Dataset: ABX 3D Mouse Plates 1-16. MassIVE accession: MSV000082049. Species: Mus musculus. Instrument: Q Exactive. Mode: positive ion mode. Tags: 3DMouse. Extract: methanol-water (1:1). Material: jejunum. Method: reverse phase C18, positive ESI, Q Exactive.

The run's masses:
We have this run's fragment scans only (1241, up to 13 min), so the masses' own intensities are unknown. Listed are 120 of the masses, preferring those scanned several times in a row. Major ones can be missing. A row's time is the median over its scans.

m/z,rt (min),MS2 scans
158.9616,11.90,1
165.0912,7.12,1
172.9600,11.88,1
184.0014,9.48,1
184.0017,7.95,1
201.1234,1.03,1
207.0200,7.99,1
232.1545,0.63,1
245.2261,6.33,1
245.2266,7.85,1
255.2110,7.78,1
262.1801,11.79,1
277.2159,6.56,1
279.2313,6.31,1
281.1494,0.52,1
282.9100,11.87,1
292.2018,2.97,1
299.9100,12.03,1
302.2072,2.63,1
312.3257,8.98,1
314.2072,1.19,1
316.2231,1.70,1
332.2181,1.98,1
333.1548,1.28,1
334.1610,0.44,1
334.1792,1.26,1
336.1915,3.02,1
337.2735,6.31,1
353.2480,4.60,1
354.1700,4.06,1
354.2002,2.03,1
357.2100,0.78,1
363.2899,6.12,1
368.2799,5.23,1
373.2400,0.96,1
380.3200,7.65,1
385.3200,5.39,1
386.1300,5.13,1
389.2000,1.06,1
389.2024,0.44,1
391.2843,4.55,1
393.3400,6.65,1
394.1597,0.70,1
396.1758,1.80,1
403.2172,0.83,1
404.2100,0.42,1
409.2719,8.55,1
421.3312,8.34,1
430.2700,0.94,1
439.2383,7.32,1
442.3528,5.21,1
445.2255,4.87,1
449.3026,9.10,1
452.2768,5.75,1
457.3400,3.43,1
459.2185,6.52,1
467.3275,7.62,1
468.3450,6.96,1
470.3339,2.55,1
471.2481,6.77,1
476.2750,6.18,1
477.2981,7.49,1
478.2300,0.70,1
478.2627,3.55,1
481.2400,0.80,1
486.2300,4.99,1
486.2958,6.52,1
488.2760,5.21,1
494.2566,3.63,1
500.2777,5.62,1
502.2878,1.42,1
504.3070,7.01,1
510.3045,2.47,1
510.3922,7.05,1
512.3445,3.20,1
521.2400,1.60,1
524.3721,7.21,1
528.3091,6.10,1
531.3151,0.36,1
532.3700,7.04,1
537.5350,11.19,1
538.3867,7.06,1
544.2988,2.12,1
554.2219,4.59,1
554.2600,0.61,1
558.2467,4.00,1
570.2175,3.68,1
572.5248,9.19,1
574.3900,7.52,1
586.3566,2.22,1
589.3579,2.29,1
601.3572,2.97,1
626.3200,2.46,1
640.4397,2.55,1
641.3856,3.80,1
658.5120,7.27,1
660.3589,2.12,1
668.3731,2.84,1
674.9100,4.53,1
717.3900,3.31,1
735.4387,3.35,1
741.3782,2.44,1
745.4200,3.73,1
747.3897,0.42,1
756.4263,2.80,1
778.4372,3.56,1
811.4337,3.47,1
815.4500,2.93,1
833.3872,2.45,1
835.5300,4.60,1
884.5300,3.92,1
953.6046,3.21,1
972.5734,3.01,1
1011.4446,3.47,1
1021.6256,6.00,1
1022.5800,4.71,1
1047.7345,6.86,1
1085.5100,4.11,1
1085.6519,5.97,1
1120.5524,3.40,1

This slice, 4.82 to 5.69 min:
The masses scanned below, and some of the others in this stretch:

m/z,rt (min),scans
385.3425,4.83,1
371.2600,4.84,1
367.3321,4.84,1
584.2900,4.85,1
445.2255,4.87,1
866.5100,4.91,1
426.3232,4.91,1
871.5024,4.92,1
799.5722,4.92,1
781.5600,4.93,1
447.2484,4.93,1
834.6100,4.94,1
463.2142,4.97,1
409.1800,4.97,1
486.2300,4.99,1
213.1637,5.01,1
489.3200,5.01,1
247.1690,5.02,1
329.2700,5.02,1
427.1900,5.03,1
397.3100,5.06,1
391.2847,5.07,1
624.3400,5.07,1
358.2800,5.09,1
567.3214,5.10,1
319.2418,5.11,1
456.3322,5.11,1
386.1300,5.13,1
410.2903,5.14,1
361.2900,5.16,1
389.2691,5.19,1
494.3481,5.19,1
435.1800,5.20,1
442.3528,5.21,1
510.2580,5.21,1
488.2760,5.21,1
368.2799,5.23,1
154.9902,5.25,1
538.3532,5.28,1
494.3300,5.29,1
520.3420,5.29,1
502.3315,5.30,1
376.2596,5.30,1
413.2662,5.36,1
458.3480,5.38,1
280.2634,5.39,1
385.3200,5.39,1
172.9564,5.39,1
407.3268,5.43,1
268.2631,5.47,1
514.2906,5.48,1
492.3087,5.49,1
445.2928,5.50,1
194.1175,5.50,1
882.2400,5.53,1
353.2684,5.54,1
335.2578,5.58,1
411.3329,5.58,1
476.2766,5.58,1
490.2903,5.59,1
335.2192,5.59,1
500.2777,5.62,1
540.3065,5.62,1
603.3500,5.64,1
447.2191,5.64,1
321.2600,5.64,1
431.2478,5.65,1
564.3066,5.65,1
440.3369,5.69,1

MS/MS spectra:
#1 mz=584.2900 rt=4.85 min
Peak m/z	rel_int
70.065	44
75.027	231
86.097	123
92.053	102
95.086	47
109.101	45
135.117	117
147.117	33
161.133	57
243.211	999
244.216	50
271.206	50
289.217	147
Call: Formula candidates: C29H46NO9S+ 0.25. Small ions: 161.133 C12H17+, 135.117 C10H15+, 86.097 C5H12N+.

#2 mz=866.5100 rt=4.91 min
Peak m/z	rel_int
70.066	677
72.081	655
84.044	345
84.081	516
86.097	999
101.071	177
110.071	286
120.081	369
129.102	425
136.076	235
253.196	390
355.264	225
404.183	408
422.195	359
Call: Small ions: 136.076 C8H10NO+, 120.081 C8H10N+, 110.071 C5H8N3+, 101.071 C4H9N2O+, 86.097 C5H12N+, 84.081 C5H10N+, 84.044 C4H6NO+, 72.081 C4H10N+, 70.066 C4H8N+.

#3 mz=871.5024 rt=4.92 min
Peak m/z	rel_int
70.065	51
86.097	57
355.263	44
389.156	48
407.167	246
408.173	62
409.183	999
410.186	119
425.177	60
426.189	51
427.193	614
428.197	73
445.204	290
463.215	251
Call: Small ions: 86.097 C5H12N+, 70.065 C4H8N+.

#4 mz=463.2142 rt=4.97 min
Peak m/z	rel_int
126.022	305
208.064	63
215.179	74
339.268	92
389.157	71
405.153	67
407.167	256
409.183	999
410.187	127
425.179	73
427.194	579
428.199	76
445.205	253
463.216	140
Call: Losses from the precursor: H2O to 445.205, 2 H2O to 427.194, 3 H2O to 409.183.

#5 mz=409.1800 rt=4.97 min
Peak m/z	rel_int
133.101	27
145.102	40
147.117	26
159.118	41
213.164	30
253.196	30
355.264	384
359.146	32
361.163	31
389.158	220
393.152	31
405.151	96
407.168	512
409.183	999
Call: Small ions: 159.118 C12H15+, 147.117 C11H15+, 145.102 C11H13+, 133.101 C10H13+.

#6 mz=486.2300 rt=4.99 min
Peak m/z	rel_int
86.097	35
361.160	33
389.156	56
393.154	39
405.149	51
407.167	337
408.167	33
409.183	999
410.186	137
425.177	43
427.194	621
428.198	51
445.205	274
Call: Formula candidates: C18H36N3O12+ 0.27.

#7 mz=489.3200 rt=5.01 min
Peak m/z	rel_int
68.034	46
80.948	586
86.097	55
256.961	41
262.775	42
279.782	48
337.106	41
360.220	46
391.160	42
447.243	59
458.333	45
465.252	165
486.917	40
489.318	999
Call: Ion formula probably C27H46NaO6+. Another ion of the same compound would help confirm this.

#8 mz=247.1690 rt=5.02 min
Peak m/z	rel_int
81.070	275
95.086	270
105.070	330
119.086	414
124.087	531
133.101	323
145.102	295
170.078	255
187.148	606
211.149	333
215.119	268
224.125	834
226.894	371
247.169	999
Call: Ion formula C16H23O2+; adduct and structure open.
Assigned peaks: 247.169 C16H23O2+ (precursor) | 211.149 C16H19+ (2 H2O lost) | 187.148 C14H19+ (C2H4O2 lost) | 145.102 C11H13+ (C5H10O2 lost) | 133.101 C10H13+ (C6H10O2 lost) | 119.086 C9H11+ (C7H12O2 lost) | 105.070 C8H9+ (C8H14O2 lost) | 95.086 C7H11+ (C9H12O2 lost) | 81.070 C6H9+ (C10H14O2 lost)

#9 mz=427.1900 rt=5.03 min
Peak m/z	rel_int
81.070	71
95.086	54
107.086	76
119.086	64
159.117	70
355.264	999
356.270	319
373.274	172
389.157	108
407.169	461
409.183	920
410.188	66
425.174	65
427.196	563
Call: Small ions: 159.117 C12H15+, 119.086 C9H11+, 107.086 C8H11+, 95.086 C7H11+, 81.070 C6H9+.

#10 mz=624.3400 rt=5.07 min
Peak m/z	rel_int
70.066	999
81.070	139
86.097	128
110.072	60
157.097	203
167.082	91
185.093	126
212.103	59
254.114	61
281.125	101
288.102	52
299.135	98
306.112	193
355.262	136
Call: Small ions: 167.082 C8H11N2O2+, 157.097 C7H13N2O2+, 110.072 C5H8N3+, 86.097 C5H12N+, 81.070 C6H9+, 70.066 C4H8N+.

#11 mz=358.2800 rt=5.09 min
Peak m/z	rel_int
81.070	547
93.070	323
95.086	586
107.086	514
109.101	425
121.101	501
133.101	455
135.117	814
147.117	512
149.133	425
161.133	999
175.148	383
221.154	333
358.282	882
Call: Small ions: 149.133 C11H17+, 147.117 C11H15+, 135.117 C10H15+, 133.101 C10H13+, 121.101 C9H13+, 109.101 C8H13+, 107.086 C8H11+, 95.086 C7H11+, 93.070 C7H9+, 81.070 C6H9+.

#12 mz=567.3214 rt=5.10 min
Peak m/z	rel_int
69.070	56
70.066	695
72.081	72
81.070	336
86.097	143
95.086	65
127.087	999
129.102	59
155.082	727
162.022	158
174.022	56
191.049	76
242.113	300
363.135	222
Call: Ion C28H47N4O6S+, likely [M+H]+ of C28H46N4O6S; structure open. Class: Polypeptides.
Assigned peaks: 363.135 C13H23N4O6S+ | 174.022 C6H8NO3S+ | 162.022 C5H8NO3S+ | 155.082 C7H11N2O2+ | 127.087 C6H11N2O+ | 95.086 C7H11+ | 86.097 C5H12N+ | 81.070 C6H9+ | 72.081 C4H10N+ | 70.066 C4H8N+ | 69.070 C5H9+
Possible structures for C28H46N4O6S [M+H]+ (probability): 0.18 CC(C)=CCCC(C)=CCCC(C)=CCSCC(NC(=O)C(CO)NC(=O)C1CCCN1C(=O)CN)C(=O)O (in silico) | 0.82 something else

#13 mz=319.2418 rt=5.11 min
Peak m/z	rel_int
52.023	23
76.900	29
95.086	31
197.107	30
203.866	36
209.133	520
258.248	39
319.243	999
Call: Ion formula probably C24H31+. A better scan would help confirm this.
Assigned peaks: 319.243 C24H31+ (precursor) | 209.133 C16H17+ (C8H14 lost) | 95.086 C7H11+

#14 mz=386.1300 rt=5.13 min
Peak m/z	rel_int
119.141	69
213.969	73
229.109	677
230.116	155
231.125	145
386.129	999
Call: Ion formula probably C18H20N5O3S+. A better scan would help confirm this.
Assigned peaks: 386.129 C18H20N5O3S+ (precursor) | 231.125 C12H15N4O+ (C6H5NO2S lost) | 229.109 C12H13N4O+ (C6H7NO2S lost)

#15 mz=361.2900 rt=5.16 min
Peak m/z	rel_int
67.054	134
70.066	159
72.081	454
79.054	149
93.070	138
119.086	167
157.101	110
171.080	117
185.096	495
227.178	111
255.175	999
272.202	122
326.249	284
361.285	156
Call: Small ions: 157.101 C12H13+, 119.086 C9H11+, 93.070 C7H9+, 79.054 C6H7+, 72.081 C4H10N+, 70.066 C4H8N+, 67.054 C5H7+.

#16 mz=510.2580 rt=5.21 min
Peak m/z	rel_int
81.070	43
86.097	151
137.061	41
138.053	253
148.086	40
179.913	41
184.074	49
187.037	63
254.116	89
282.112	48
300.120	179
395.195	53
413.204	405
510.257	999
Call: Ion C26H37N3NaO6+, likely [M+Na]+ of C26H37N3O6; structure open.
Assigned peaks: 510.257 C26H37N3NaO6+ (precursor) | 413.204 C21H30N2NaO5+ (C5H7NO lost) | 395.195 C21H28N2NaO4+ (C5H9NO2 lost) | 282.112 C17H16NO3+ | 254.116 C14H17NNaO2+ | 187.037 C9H8NaO3+ | 138.053 C5H9NNaO2+ | 137.061 C8H9O2+ | 86.097 C5H12N+ | 81.070 C6H9+

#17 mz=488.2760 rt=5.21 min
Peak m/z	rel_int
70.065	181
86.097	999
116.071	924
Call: Elutes with scan 16, and the two masses fit one molecule, C26H37N3O6, as [M+Na]+ there and [M+H]+ here. That would make the ion C26H38N3O6+.
Assigned peaks: 116.071 C5H10NO2+ | 86.097 C5H12N+ | 70.065 C4H8N+

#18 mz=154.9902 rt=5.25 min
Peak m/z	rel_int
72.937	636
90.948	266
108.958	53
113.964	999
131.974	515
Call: Likely inorganic or metal-containing ion.

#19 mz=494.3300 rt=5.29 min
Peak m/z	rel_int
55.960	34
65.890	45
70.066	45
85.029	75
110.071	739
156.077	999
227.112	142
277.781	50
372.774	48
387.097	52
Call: Small ions: 156.077 C6H10N3O2+, 110.071 C5H8N3+, 85.029 C4H5O2+.

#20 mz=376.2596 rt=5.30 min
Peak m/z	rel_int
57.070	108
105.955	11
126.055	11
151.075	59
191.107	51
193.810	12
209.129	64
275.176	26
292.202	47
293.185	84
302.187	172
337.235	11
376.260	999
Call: Likely CC(C)(C)C(=O)Nc1cc(NC(=O)C(C)(C)C)cc(NC(=O)C(C)(C)C)c1 (C21H33N3O3, [M+H]+).
Assigned peaks: 376.260 C21H34N3O3+ (precursor) | 302.187 C17H24N3O2+ (C4H10O lost) | 292.202 C16H26N3O2+ from *Nc1cc(NC(=O)C(C)(C)C)cc(NC(=O)C(C)(C)C)c1 | 275.176 C16H23N2O2+ from *c1cc(NC(=O)C(C)(C)C)cc(NC(=O)C(C)(C)C)c1 | 209.129 C11H17N2O2+ (C10H17NO lost) | 191.107 C12H15O2+ (C9H19N3O lost) | 151.075 C9H11O2+ | 126.055 C6H8NO2+ | 57.070 C4H9+ from *C(C)(C)C
Possible structures for C21H33N3O3 [M+H]+ (probability): 0.73 CC(C)(C)C(=O)Nc1cc(NC(=O)C(C)(C)C)cc(NC(=O)C(C)(C)C)c1 | 0.27 something else

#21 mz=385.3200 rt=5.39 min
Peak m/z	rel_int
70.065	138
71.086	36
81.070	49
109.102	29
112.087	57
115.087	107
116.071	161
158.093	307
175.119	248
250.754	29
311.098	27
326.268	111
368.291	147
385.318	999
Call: Tentatively C14:0 N-Acyl Arginine, CCCCCCCCCCCCCC(=O)NC(CCCN=C(N)N)C(=O)O or a related isomer (C20H40N4O3, [M+H]+).
Assigned peaks: 385.318 C20H41N4O3+ (precursor) | 368.291 C20H38N3O3+ (NH3 lost) | 175.119 C6H15N4O2+ | 158.093 C6H12N3O2+ | 116.071 C5H10NO2+ | 115.087 C5H11N2O+ | 112.087 C5H10N3+ | 109.102 C8H13+ | 81.070 C6H9+ | 71.086 C5H11+ | 70.065 C4H8N+

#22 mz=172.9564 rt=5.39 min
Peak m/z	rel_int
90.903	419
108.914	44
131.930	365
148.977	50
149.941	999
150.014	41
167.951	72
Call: Likely inorganic or metal-containing ion.

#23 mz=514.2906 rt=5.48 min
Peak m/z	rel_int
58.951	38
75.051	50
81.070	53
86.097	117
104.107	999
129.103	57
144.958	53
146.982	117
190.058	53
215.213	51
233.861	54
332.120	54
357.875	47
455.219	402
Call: Lipid LPC 16:2 (C24H46NO7P, [M+Na]+); chains and positions are not fixed.
Assigned peaks: 455.219 C21H37NaO7P+ (C3H9N lost) | 146.982 C2H5NaO4P+ | 104.107 C5H14NO+ | 86.097 C5H12N+ | 81.070 C6H9+

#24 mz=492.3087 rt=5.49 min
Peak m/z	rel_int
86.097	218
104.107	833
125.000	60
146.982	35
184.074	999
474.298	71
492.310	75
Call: Elutes with scan 23, and the two masses fit one molecule, C24H46NO7P, as [M+Na]+ there and [M+H]+ here. A weak lead: LPC 16:2, C24H46NO7P, [M+H]+.
Assigned peaks: 492.310 C24H47NO7P+ (precursor) | 474.298 C24H45NO6P+ (H2O lost) | 184.074 C5H15NO4P+ | 125.000 C2H6O4P+ | 104.107 C5H14NO+ | 86.097 C5H12N+

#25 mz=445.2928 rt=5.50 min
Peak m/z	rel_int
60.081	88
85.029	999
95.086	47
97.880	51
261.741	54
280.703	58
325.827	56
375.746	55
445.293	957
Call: Ion formula C25H42NaO5+; adduct and structure open. Another ion of the same compound would help confirm this.
Assigned peaks: 445.293 C25H42NaO5+ (precursor) | 95.086 C7H11+ | 85.029 C4H5O2+

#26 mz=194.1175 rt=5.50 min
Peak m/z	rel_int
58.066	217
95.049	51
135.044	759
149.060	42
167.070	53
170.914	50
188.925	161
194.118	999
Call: Tentatively (4-carboxyphenyl)methyl-trimethylazanium, C[N+](C)(C)Cc1ccc(C(=O)O)cc1 or a related isomer (C11H16NO2, [M]+).
Assigned peaks: 194.118 C11H16NO2+ (precursor) | 149.060 C9H9O2+ (C2H7N lost) | 135.044 C8H7O2+ (C3H9N lost) | 95.049 C6H7O+ (C5H9NO lost) | 58.066 C3H8N+ (C8H8O2 lost)
Possible structures for C11H16NO2 [M]+ (probability): 0.38 (4-carboxyphenyl)methyl-trimethylazanium, C[N+](C)(C)Cc1ccc(C(=O)O)cc1 | 0.03 (3-carboxyphenyl)methyl-trimethylazanium, C[N+](C)(C)Cc1cccc(C(=O)O)c1 | 0.59 something else

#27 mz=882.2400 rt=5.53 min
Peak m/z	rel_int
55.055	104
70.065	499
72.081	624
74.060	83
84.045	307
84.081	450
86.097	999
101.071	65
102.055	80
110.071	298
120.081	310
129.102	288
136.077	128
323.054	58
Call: Small ions: 120.081 C8H10N+, 110.071 C5H8N3+, 102.055 C4H8NO2+, 101.071 C4H9N2O+, 86.097 C5H12N+, 84.081 C5H10N+, 84.045 C4H6NO+, 74.060 C3H8NO+, 72.081 C4H10N+, 70.065 C4H8N+, 55.055 C4H7+.

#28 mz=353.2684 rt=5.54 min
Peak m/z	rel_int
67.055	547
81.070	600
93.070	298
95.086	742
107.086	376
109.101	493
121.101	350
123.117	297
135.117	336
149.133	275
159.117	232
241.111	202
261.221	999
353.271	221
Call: A weak lead: MG 18:3, C21H36O4, [M+H]+.
Assigned peaks: 353.271 C21H37O4+ (precursor) | 261.221 C18H29O+ (C3H8O3 lost) | 159.117 C12H15+ | 149.133 C11H17+ | 135.117 C10H15+ | 123.117 C9H15+ | 121.101 C9H13+ | 109.101 C8H13+ | 107.086 C8H11+ | 95.086 C7H11+ | 93.070 C7H9+ | 81.070 C6H9+ | 67.055 C5H7+

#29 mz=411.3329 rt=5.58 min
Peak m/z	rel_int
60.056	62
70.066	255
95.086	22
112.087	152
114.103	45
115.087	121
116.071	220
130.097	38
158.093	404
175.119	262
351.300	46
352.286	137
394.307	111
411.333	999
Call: A weak lead: FA 16:1 amide of arginine, C22H42N4O3, [M+H]+.
Assigned peaks: 411.333 C22H43N4O3+ (precursor) | 394.307 C22H40N3O3+ (NH3 lost) | 352.286 C21H38NO3+ (CH5N3 lost) | 351.300 C21H39N2O2+ (CH4N2O lost) | 175.119 C6H15N4O2+ | 158.093 C6H12N3O2+ | 130.097 C5H12N3O+ | 116.071 C5H10NO2+ | 115.087 C5H11N2O+ | 114.103 C5H12N3+ | 112.087 C5H10N3+ | 95.086 C7H11+ | 70.066 C4H8N+

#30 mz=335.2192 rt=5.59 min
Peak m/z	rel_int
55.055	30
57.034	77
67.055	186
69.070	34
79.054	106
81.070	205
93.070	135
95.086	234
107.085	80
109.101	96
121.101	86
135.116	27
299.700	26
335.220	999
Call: Ion C18H32NaO4+, likely [M+Na]+ of C18H32O4; structure open.
Assigned peaks: 335.220 C18H32NaO4+ (precursor) | 135.116 C10H15+ | 121.101 C9H13+ | 109.101 C8H13+ | 107.085 C8H11+ | 95.086 C7H11+ | 93.070 C7H9+ | 81.070 C6H9+ | 79.054 C6H7+ | 69.070 C5H9+ | 67.055 C5H7+ | 57.034 C3H5O+ | 55.055 C4H7+

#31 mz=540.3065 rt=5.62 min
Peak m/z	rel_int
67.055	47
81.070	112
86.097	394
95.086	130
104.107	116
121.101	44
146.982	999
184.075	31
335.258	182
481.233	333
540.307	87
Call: A weak lead: LPC 18:3, C26H48NO7P, [M+Na]+.
Assigned peaks: 540.307 C26H48NNaO7P+ (precursor) | 481.233 C23H39NaO7P+ (C3H9N lost) | 335.258 C21H35O3+ | 146.982 C2H5NaO4P+ | 121.101 C9H13+ | 104.107 C5H14NO+ | 95.086 C7H11+ | 86.097 C5H12N+ | 81.070 C6H9+ | 67.055 C5H7+

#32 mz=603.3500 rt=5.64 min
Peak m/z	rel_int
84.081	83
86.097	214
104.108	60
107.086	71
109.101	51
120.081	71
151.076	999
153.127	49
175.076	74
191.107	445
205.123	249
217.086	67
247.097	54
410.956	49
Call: Small ions: 120.081 C8H10N+, 109.101 C8H13+, 107.086 C8H11+, 104.108 C5H14NO+, 86.097 C5H12N+, 84.081 C5H10N+.

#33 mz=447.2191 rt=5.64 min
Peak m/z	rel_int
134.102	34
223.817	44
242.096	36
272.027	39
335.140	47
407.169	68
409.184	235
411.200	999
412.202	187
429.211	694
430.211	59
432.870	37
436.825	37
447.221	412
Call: Ion formula probably C26H28FN4O2+. A better scan would help confirm this.
Assigned peaks: 447.221 C26H28FN4O2+ (precursor) | 429.211 C26H26FN4O+ (H2O lost) | 411.200 C26H24FN4+ (2 H2O lost)

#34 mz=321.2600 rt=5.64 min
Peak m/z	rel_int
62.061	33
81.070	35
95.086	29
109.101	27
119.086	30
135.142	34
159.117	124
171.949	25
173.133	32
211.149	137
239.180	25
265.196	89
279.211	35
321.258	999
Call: Small ions: 173.133 C13H17+, 119.086 C9H11+, 109.101 C8H13+, 95.086 C7H11+, 81.070 C6H9+, 62.061 C2H8NO+.

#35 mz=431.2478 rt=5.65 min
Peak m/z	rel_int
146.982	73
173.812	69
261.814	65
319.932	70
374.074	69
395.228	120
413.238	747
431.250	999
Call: Ion formula probably C28H32FN2O+. A better scan would help confirm this.
Assigned peaks: 431.250 C28H32FN2O+ (precursor) | 413.238 C28H30FN2+ (H2O lost)

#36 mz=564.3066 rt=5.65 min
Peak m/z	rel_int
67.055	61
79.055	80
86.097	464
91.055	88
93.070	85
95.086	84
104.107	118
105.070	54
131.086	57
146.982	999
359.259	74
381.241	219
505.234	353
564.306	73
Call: Probably LPC 20:5, C28H48NO7P, as [M+Na]+.
Assigned peaks: 564.306 C28H48NNaO7P+ (precursor) | 505.234 C25H39NaO7P+ (C3H9N lost) | 359.259 C23H35O3+ | 146.982 C2H5NaO4P+ | 131.086 C10H11+ | 105.070 C8H9+ | 104.107 C5H14NO+ | 95.086 C7H11+ | 93.070 C7H9+ | 91.055 C7H7+ | 86.097 C5H12N+ | 79.055 C6H7+ | 67.055 C5H7+

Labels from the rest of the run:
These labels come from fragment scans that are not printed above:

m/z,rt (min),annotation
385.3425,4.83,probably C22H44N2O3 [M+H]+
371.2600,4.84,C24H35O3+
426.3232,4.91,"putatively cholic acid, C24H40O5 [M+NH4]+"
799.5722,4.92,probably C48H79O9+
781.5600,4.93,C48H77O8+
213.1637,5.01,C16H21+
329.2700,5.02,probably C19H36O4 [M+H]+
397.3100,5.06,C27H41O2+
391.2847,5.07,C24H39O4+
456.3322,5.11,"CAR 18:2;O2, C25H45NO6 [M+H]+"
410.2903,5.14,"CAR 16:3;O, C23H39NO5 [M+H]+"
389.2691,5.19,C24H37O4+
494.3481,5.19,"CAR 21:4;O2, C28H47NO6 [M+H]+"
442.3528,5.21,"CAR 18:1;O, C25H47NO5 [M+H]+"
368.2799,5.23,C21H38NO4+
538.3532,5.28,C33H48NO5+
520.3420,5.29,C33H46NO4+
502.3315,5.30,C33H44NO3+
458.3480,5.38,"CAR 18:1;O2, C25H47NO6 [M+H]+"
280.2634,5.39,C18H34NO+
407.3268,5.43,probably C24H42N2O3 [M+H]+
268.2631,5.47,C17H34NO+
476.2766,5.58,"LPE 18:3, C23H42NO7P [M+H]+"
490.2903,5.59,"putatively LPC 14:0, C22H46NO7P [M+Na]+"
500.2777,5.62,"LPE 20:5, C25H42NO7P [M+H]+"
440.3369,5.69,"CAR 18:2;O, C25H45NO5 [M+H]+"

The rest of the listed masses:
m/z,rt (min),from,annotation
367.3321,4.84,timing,probably [M+H-H2O]+ of the molecule that gives 385.3425 (C22H44N2O3)
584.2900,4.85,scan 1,unknown
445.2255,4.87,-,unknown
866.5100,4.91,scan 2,unknown
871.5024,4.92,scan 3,unknown
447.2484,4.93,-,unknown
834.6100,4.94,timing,probably [2M+NH4]+ of the molecule that gives 426.3232 (putatively cholic acid)
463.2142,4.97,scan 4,unknown
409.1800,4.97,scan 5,unknown
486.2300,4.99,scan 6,unknown
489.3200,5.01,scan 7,tentatively C27H46NaO6+
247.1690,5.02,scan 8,C16H23O2+
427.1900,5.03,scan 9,unknown
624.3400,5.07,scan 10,unknown
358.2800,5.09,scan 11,unknown
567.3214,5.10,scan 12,probably C28H46N4O6S [M+H]+
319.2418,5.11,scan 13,tentatively C24H31+
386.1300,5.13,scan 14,tentatively C18H20N5O3S+
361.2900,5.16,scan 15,unknown
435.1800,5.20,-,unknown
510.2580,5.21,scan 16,probably C26H37N3O6 [M+Na]+
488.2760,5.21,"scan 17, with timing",probably [M+H]+ of the molecule that gives 510.2580 (C26H37N3O6)
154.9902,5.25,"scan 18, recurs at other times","probably an inorganic or metal-containing ion (perhaps background, or a peak's tail)"
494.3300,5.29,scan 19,unknown
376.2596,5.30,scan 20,"likely CC(C)(C)C(=O)Nc1cc(NC(=O)C(C)(C)C)cc(NC(=O)C(C)(C)C)c1, C21H33N3O3 [M+H]+, usually a lab contaminant"
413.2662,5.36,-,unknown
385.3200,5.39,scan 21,"tentatively C14:0 N-Acyl Arginine or an isomer, C20H40N4O3 [M+H]+"
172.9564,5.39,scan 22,probably an inorganic or metal-containing ion
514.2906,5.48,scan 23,"LPC 16:2, C24H46NO7P [M+Na]+"
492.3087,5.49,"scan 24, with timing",probably [M+H]+ of the molecule that gives 514.2906 (LPC 16:2)
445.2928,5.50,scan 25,probably C25H42NaO5+
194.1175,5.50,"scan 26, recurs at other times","tentatively (4-carboxyphenyl)methyl-trimethylazanium or an isomer, C11H16NO2 [M]+, usually a lab contaminant (perhaps background, or a peak's tail)"
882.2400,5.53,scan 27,unknown
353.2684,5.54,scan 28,"tentatively MG 18:3, C21H36O4 [M+H]+"
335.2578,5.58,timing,probably [M+H-H2O]+ of the molecule that gives 353.2684 (tentatively MG 18:3)
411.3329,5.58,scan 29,"tentatively FA 16:1 amide of arginine, C22H42N4O3 [M+H]+"
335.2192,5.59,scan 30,probably C18H32O4 [M+Na]+
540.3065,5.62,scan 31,"tentatively LPC 18:3, C26H48NO7P [M+Na]+"
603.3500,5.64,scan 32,unknown
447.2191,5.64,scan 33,tentatively C26H28FN4O2+
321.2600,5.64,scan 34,unknown
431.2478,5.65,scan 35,tentatively C28H32FN2O+
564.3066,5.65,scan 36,"likely LPC 20:5, C28H48NO7P [M+Na]+"

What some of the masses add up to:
- At 4.83 min, 2 masses probably come from one molecule, C22H44N2O3: 385.3425 [M+H]+ and 367.3321 [M+H-H2O]+.
- At 4.91 min, 2 masses probably come from one molecule, putatively cholic acid (C24H40O5): 426.3232 [M+NH4]+ and 834.6100 [2M+NH4]+.
- At 5.21 min, 2 masses probably come from one molecule, C26H37N3O6: 510.2580 [M+Na]+ and 488.2760 [M+H]+.
- At 5.48 min, 2 masses probably come from one molecule, LPC 16:2 (C24H46NO7P): 514.2906 [M+Na]+ and 492.3087 [M+H]+.
- At 5.54 min, 2 masses probably come from one molecule, tentatively MG 18:3 (C21H36O4): 353.2684 [M+H]+ and 335.2578 [M+H-H2O]+.